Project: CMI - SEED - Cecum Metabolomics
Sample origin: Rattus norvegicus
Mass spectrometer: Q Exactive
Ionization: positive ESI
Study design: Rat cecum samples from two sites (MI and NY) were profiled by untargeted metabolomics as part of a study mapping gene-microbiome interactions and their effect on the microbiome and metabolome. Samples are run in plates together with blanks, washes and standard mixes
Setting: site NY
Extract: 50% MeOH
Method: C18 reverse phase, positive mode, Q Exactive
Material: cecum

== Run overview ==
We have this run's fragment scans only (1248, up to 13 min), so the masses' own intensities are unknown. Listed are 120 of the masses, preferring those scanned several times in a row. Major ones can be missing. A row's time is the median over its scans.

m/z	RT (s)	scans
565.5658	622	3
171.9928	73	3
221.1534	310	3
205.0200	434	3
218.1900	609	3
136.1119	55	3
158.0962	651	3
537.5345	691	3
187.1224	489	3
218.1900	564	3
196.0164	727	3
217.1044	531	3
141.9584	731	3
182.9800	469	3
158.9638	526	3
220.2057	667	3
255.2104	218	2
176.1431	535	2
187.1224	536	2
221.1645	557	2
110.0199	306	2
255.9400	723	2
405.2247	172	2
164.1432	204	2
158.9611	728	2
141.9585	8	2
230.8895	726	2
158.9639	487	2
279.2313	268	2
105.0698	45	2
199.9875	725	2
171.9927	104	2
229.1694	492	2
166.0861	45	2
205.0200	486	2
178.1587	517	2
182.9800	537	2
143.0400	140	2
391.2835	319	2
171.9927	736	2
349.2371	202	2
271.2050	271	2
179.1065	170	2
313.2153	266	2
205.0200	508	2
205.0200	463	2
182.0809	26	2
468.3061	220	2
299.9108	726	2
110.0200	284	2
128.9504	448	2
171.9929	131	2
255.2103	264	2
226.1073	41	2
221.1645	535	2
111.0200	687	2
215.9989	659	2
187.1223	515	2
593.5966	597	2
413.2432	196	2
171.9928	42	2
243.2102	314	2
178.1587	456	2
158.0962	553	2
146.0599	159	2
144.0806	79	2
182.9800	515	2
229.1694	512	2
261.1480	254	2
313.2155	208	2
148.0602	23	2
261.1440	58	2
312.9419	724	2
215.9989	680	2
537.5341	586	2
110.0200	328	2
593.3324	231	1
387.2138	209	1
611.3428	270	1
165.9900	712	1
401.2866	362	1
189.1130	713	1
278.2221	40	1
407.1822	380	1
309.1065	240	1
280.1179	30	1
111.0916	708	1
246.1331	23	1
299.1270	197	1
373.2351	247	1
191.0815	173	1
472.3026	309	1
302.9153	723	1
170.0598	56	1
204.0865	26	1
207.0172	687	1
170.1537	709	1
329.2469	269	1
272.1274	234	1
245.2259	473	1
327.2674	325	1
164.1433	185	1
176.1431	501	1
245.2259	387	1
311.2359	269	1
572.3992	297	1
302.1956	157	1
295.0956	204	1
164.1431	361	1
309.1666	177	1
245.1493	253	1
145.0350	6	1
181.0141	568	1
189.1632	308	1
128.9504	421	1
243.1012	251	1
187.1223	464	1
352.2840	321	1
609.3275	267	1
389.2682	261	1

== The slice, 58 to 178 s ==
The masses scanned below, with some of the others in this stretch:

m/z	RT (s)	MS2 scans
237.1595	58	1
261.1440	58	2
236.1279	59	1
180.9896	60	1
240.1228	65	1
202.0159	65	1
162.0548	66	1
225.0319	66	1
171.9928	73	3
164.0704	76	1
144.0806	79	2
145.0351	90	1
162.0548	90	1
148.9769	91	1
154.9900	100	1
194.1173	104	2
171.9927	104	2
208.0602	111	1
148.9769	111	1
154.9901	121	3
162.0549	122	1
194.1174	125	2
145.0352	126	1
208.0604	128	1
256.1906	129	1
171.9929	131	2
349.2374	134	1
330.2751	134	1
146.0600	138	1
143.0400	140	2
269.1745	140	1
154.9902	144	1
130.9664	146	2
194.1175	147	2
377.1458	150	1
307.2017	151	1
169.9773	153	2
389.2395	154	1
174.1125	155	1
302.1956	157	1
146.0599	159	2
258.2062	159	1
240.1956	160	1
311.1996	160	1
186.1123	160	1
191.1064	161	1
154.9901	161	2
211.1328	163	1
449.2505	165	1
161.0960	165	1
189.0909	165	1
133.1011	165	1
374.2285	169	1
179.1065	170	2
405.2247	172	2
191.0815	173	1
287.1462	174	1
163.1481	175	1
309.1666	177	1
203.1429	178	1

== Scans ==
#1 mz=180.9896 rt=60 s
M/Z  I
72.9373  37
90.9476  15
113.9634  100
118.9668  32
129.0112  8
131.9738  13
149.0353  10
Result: Reads as inorganic or metal-containing ion. Estimated probability 0.65.

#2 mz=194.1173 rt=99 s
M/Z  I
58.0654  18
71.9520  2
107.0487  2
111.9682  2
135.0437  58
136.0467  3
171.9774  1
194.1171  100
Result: [M]+ of C11H16NO2; best candidate, uncertain: (4-carboxyphenyl)methyl-trimethylazanium, C[N+](C)(C)Cc1ccc(C(=O)O)cc1. Estimated probability 0.58.
Chance of each structure for C11H16NO2 [M]+: 0.58 (4-carboxyphenyl)methyl-trimethylazanium, C[N+](C)(C)Cc1ccc(C(=O)O)cc1; 0.06 (3-carboxyphenyl)methyl-trimethylazanium, C[N+](C)(C)Cc1cccc(C(=O)O)c1; 0.36 other
Peak formulas, by exact mass: m/z 58.0654 C3H8N+; m/z 107.0487 C7H7O+ (loss of C4H9NO); m/z 135.0437 C8H7O2+ (loss of C3H9N); m/z 194.1171 C11H16NO2+ precursor

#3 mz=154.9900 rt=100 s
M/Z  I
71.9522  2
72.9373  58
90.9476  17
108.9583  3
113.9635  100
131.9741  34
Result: Reads as inorganic or metal-containing ion. Estimated probability 0.80.

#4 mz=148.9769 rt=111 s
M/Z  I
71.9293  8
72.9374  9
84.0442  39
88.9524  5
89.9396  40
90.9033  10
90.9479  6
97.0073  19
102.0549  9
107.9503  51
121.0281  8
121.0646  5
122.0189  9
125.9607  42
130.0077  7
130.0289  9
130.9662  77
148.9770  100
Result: Reads as inorganic or metal-containing ion. Estimated probability 0.80.

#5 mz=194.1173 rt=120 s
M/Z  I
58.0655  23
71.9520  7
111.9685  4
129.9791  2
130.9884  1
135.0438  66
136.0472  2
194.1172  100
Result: [M]+ of C11H16NO2; best candidate, uncertain: (4-carboxyphenyl)methyl-trimethylazanium, C[N+](C)(C)Cc1ccc(C(=O)O)cc1. Estimated probability 0.58.
Chance of each structure for C11H16NO2 [M]+: 0.58 (4-carboxyphenyl)methyl-trimethylazanium, C[N+](C)(C)Cc1ccc(C(=O)O)cc1; 0.06 (3-carboxyphenyl)methyl-trimethylazanium, C[N+](C)(C)Cc1cccc(C(=O)O)c1; 0.36 other
Peak formulas, by exact mass: m/z 58.0655 C3H8N+; m/z 135.0438 C8H7O2+ (loss of C3H9N); m/z 194.1172 C11H16NO2+ precursor

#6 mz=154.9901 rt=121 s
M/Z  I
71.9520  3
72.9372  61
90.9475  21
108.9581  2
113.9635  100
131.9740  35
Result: Reads as inorganic or metal-containing ion. Estimated probability 0.80.

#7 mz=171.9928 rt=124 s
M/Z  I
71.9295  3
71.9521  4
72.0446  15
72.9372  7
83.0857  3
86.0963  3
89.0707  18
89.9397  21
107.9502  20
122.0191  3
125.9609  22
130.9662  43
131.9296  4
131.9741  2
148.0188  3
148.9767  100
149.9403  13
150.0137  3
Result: Reads as inorganic or metal-containing ion. Estimated probability 0.80.

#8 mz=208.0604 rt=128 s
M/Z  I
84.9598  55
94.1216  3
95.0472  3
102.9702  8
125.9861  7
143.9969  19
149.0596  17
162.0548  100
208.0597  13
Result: Likely calcium adduct ion: CaC4H14N3O4+. Estimated probability 0.60.

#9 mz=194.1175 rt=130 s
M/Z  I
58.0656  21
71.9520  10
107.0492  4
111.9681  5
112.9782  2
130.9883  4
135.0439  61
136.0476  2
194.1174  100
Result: Ion C11H16NO2+, likely [M]+ of C11H16NO2; structure open. Estimated probability 0.81.
Chance of each structure for C11H16NO2 [M]+: 0.48 (4-carboxyphenyl)methyl-trimethylazanium, C[N+](C)(C)Cc1ccc(C(=O)O)cc1; 0.03 (3-carboxyphenyl)methyl-trimethylazanium, C[N+](C)(C)Cc1cccc(C(=O)O)c1; 0.49 other
Peak formulas, by exact mass: m/z 58.0656 C3H8N+; m/z 107.0492 C7H7O+ (loss of C4H9NO); m/z 135.0439 C8H7O2+ (loss of C3H9N); m/z 194.1174 C11H16NO2+ precursor

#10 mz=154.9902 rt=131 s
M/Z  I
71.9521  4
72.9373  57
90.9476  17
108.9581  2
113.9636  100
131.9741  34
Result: Reads as inorganic or metal-containing ion. Estimated probability 0.80.

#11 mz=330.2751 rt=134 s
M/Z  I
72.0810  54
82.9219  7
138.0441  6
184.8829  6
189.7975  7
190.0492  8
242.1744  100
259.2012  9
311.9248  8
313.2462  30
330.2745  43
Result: Formula candidates: C17H36N3O3+, score 0.82. If right, neutral C17H35N3O3, [M+H]+. Assuming C17H36N3O3+: fragments: 259.2012 C13H27N2O3+, 242.1744 C13H24NO3+, 72.0810 C4H10N+.

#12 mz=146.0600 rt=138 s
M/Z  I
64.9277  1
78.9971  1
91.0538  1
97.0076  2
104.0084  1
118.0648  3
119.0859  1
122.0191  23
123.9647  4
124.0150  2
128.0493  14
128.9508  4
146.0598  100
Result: The ion is C9H8NO+.

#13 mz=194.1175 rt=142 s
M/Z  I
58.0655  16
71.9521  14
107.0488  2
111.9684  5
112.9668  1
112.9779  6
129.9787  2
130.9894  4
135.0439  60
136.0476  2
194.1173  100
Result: Ion C11H16NO2+, likely [M]+ of C11H16NO2; structure open. Estimated probability 0.81.
Chance of each structure for C11H16NO2 [M]+: 0.48 (4-carboxyphenyl)methyl-trimethylazanium, C[N+](C)(C)Cc1ccc(C(=O)O)cc1; 0.03 (3-carboxyphenyl)methyl-trimethylazanium, C[N+](C)(C)Cc1cccc(C(=O)O)c1; 0.49 other
Peak formulas, by exact mass: m/z 58.0655 C3H8N+; m/z 135.0439 C8H7O2+ (loss of C3H9N); m/z 194.1173 C11H16NO2+ precursor

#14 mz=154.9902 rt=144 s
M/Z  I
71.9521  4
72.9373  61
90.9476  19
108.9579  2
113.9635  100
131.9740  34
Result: Reads as inorganic or metal-containing ion. Estimated probability 0.80.

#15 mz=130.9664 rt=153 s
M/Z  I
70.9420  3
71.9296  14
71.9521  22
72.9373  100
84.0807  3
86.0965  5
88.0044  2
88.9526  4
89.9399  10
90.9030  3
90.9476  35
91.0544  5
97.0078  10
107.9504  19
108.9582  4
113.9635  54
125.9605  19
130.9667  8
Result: Reads as inorganic or metal-containing ion. Estimated probability 0.80.

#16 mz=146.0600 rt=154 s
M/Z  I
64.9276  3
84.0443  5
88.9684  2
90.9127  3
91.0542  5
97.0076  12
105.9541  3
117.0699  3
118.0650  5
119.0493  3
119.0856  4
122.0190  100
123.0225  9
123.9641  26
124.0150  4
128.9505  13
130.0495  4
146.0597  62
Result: The ion is C9H8NO+. This scan alone may not settle the call. Much of the strong signal is not assigned to this ion.

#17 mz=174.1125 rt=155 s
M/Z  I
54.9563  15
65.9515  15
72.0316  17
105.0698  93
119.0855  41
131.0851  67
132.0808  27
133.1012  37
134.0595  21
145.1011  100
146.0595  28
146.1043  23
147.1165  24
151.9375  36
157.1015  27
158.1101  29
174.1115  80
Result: Unknown.

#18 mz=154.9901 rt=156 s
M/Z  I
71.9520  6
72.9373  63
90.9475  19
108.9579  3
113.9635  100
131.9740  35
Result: Reads as inorganic or metal-containing ion. Estimated probability 0.80.

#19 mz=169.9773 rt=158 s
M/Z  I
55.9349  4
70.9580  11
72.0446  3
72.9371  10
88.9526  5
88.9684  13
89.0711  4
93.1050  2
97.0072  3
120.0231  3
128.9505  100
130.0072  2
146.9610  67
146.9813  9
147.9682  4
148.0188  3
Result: Reads as inorganic or metal-containing ion. Estimated probability 0.80.

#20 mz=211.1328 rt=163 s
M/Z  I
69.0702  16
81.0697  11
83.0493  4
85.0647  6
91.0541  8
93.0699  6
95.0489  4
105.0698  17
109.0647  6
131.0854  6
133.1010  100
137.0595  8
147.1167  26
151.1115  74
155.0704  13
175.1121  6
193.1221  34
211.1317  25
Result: Putatively Jasmonic acid (C12H18O3, [M+H]+): CCC=CCC1C(=O)CCC1CC(=O)O Stereochemistry is not determined. Compound class: Lipids and lipid-like molecules / Fatty Acyls.
Peak formulas, by exact mass: m/z 69.0702 C5H9+ from *CC=CCC; m/z 81.0697 C6H9+; m/z 85.0647 C5H9O+; m/z 91.0541 C7H7+; m/z 93.0699 C7H9+; m/z 95.0489 C6H7O+; m/z 105.0698 C8H9+; m/z 109.0647 C7H9O+; m/z 131.0854 C10H11+; m/z 133.1010 C10H13+ (loss of C2H6O3); m/z 137.0595 C8H9O2+ (loss of C4H10O); m/z 147.1167 C11H15+ (loss of CH2O2 + H2O); m/z 151.1115 C10H15O+ from *C1CCC(=O)C1CC=CCC; m/z 155.0704 C8H11O3+ from *CC1C(=O)CCC1CC(=O)O; m/z 175.1121 C12H15O+ (loss of 2 H2O); m/z 193.1221 C12H17O2+ (loss of H2O); m/z 211.1317 C12H19O3+ precursor

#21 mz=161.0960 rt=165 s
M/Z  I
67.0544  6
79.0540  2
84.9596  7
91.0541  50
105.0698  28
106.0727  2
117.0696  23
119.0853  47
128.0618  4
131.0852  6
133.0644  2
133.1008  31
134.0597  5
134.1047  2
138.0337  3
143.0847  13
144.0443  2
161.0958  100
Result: The ion is C11H13O+. Estimated probability 1.00.
Peak formulas, by exact mass: m/z 67.0544 C5H7+ (loss of C6H6O); m/z 79.0540 C6H7+ (loss of C5H6O); m/z 91.0541 C7H7+ (loss of C4H6O); m/z 105.0698 C8H9+ (loss of C3H4O); m/z 117.0696 C9H9+ (loss of C2H4O); m/z 119.0853 C9H11+ (loss of C2H2O); m/z 131.0852 C10H11+ (loss of CH2O); m/z 133.0644 C9H9O+ (loss of C2H4); m/z 133.1008 C10H13+ (loss of CO); m/z 143.0847 C11H11+ (loss of H2O); m/z 161.0958 C11H13O+ precursor

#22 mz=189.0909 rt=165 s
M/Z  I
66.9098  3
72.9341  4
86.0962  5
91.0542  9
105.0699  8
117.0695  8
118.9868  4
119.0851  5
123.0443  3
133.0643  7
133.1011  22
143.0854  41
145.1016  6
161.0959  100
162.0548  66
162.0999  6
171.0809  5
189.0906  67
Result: The ion is C12H13O2+. Estimated probability 1.00.
Chance of each structure for C12H14O3 [M+H-H2O]+: 0.07 7-(5-oxocyclopenten-1-yl)hept-5-ynoic acid, O=C(O)CCCC#CCC1=CCCC1=O; 0.03 9-butylidene-8,10-dioxatricyclo[4.3.1.01,6]dec-4-en-7-one, CCCC=C1OC(=O)C23C=CCCC12O3; 0.90 other
Peak formulas, by exact mass: m/z 91.0542 C7H7+ (loss of C5H6O2); m/z 105.0699 C8H9+ (loss of C4H4O2); m/z 117.0695 C9H9+ (loss of C3H4O2); m/z 119.0851 C9H11+ (loss of C3H2O2); m/z 133.0643 C9H9O+ (loss of C3H4O); m/z 133.1011 C10H13+ (loss of C2O2); m/z 143.0854 C11H11+ (loss of CH2O2); m/z 145.1016 C11H13+ (loss of CO2); m/z 161.0959 C11H13O+ (loss of CO); m/z 171.0809 C12H11O+ (loss of H2O); m/z 189.0906 C12H13O2+ precursor

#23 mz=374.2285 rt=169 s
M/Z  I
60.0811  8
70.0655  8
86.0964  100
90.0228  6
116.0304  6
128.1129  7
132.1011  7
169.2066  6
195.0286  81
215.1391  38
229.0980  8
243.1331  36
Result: Ion C17H32N3O6+, likely [M+H]+ of C17H31N3O6; structure open. This scan alone may not settle the call. Estimated probability 0.88.
Peak formulas, by exact mass: m/z 60.0811 C3H10N+; m/z 70.0655 C4H8N+; m/z 86.0964 C5H12N+; m/z 132.1011 C6H14NO2+; m/z 195.0286 C9H7O5+; m/z 215.1391 C10H19N2O3+; m/z 243.1331 C11H19N2O4+

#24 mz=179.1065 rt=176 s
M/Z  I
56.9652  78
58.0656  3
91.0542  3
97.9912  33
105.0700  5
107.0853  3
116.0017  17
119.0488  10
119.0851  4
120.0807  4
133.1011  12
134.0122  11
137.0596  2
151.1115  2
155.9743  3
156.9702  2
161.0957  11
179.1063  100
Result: The ion is C11H15O2+. This scan alone may not settle the call.

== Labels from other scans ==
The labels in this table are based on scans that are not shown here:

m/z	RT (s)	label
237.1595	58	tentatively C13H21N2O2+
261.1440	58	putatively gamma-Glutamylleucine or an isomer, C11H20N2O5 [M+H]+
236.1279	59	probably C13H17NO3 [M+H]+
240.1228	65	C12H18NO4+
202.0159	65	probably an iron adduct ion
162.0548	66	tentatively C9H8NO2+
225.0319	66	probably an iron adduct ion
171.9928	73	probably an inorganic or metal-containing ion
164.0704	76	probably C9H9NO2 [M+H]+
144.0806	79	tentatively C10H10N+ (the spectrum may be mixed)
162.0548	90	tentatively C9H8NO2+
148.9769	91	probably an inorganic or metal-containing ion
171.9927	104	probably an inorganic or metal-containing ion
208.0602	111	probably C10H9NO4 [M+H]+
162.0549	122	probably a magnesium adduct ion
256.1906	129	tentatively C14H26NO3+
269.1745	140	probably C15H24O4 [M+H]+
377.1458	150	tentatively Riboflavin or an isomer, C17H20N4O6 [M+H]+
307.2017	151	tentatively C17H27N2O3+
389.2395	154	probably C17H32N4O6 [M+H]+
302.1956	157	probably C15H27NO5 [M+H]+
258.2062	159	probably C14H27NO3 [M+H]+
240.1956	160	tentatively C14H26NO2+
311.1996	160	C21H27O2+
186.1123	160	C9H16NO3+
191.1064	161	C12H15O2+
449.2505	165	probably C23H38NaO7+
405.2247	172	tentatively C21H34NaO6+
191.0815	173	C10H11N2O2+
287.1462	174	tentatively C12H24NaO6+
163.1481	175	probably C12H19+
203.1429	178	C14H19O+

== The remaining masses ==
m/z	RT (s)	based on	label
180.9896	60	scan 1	probably an inorganic or metal-containing ion
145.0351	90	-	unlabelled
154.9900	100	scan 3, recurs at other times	probably an inorganic or metal-containing ion (perhaps background, or a peak's tail)
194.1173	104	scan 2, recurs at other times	tentatively (4-carboxyphenyl)methyl-trimethylazanium, C11H16NO2 [M]+, usually a lab contaminant (perhaps background, or a peak's tail)
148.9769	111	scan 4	probably an inorganic or metal-containing ion
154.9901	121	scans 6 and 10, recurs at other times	probably an inorganic or metal-containing ion (perhaps background, or a peak's tail)
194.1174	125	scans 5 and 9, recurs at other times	tentatively (4-carboxyphenyl)methyl-trimethylazanium, C11H16NO2 [M]+, usually a lab contaminant (perhaps background, or a peak's tail)
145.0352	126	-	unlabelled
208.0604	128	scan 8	probably a calcium adduct ion
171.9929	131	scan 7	probably an inorganic or metal-containing ion
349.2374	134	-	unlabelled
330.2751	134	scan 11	unlabelled
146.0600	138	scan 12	probably C9H8NO+
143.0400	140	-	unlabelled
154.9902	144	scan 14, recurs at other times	probably an inorganic or metal-containing ion (perhaps background, or a peak's tail)
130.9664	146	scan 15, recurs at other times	probably an inorganic or metal-containing ion (perhaps background, or a peak's tail)
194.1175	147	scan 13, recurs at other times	probably C11H16NO2 [M]+ (perhaps background, or a peak's tail)
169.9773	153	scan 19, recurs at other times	probably an inorganic or metal-containing ion (perhaps background, or a peak's tail)
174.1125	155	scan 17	unlabelled
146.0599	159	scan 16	probably C9H8NO+ (the spectrum may be mixed)
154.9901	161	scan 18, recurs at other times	probably an inorganic or metal-containing ion (perhaps background, or a peak's tail)
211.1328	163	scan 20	putatively Jasmonic acid, C12H18O3 [M+H]+
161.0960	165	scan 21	C11H13O+
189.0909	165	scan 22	C12H13O2+
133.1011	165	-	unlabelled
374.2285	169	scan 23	probably C17H31N3O6 [M+H]+
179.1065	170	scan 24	probably C11H15O2+
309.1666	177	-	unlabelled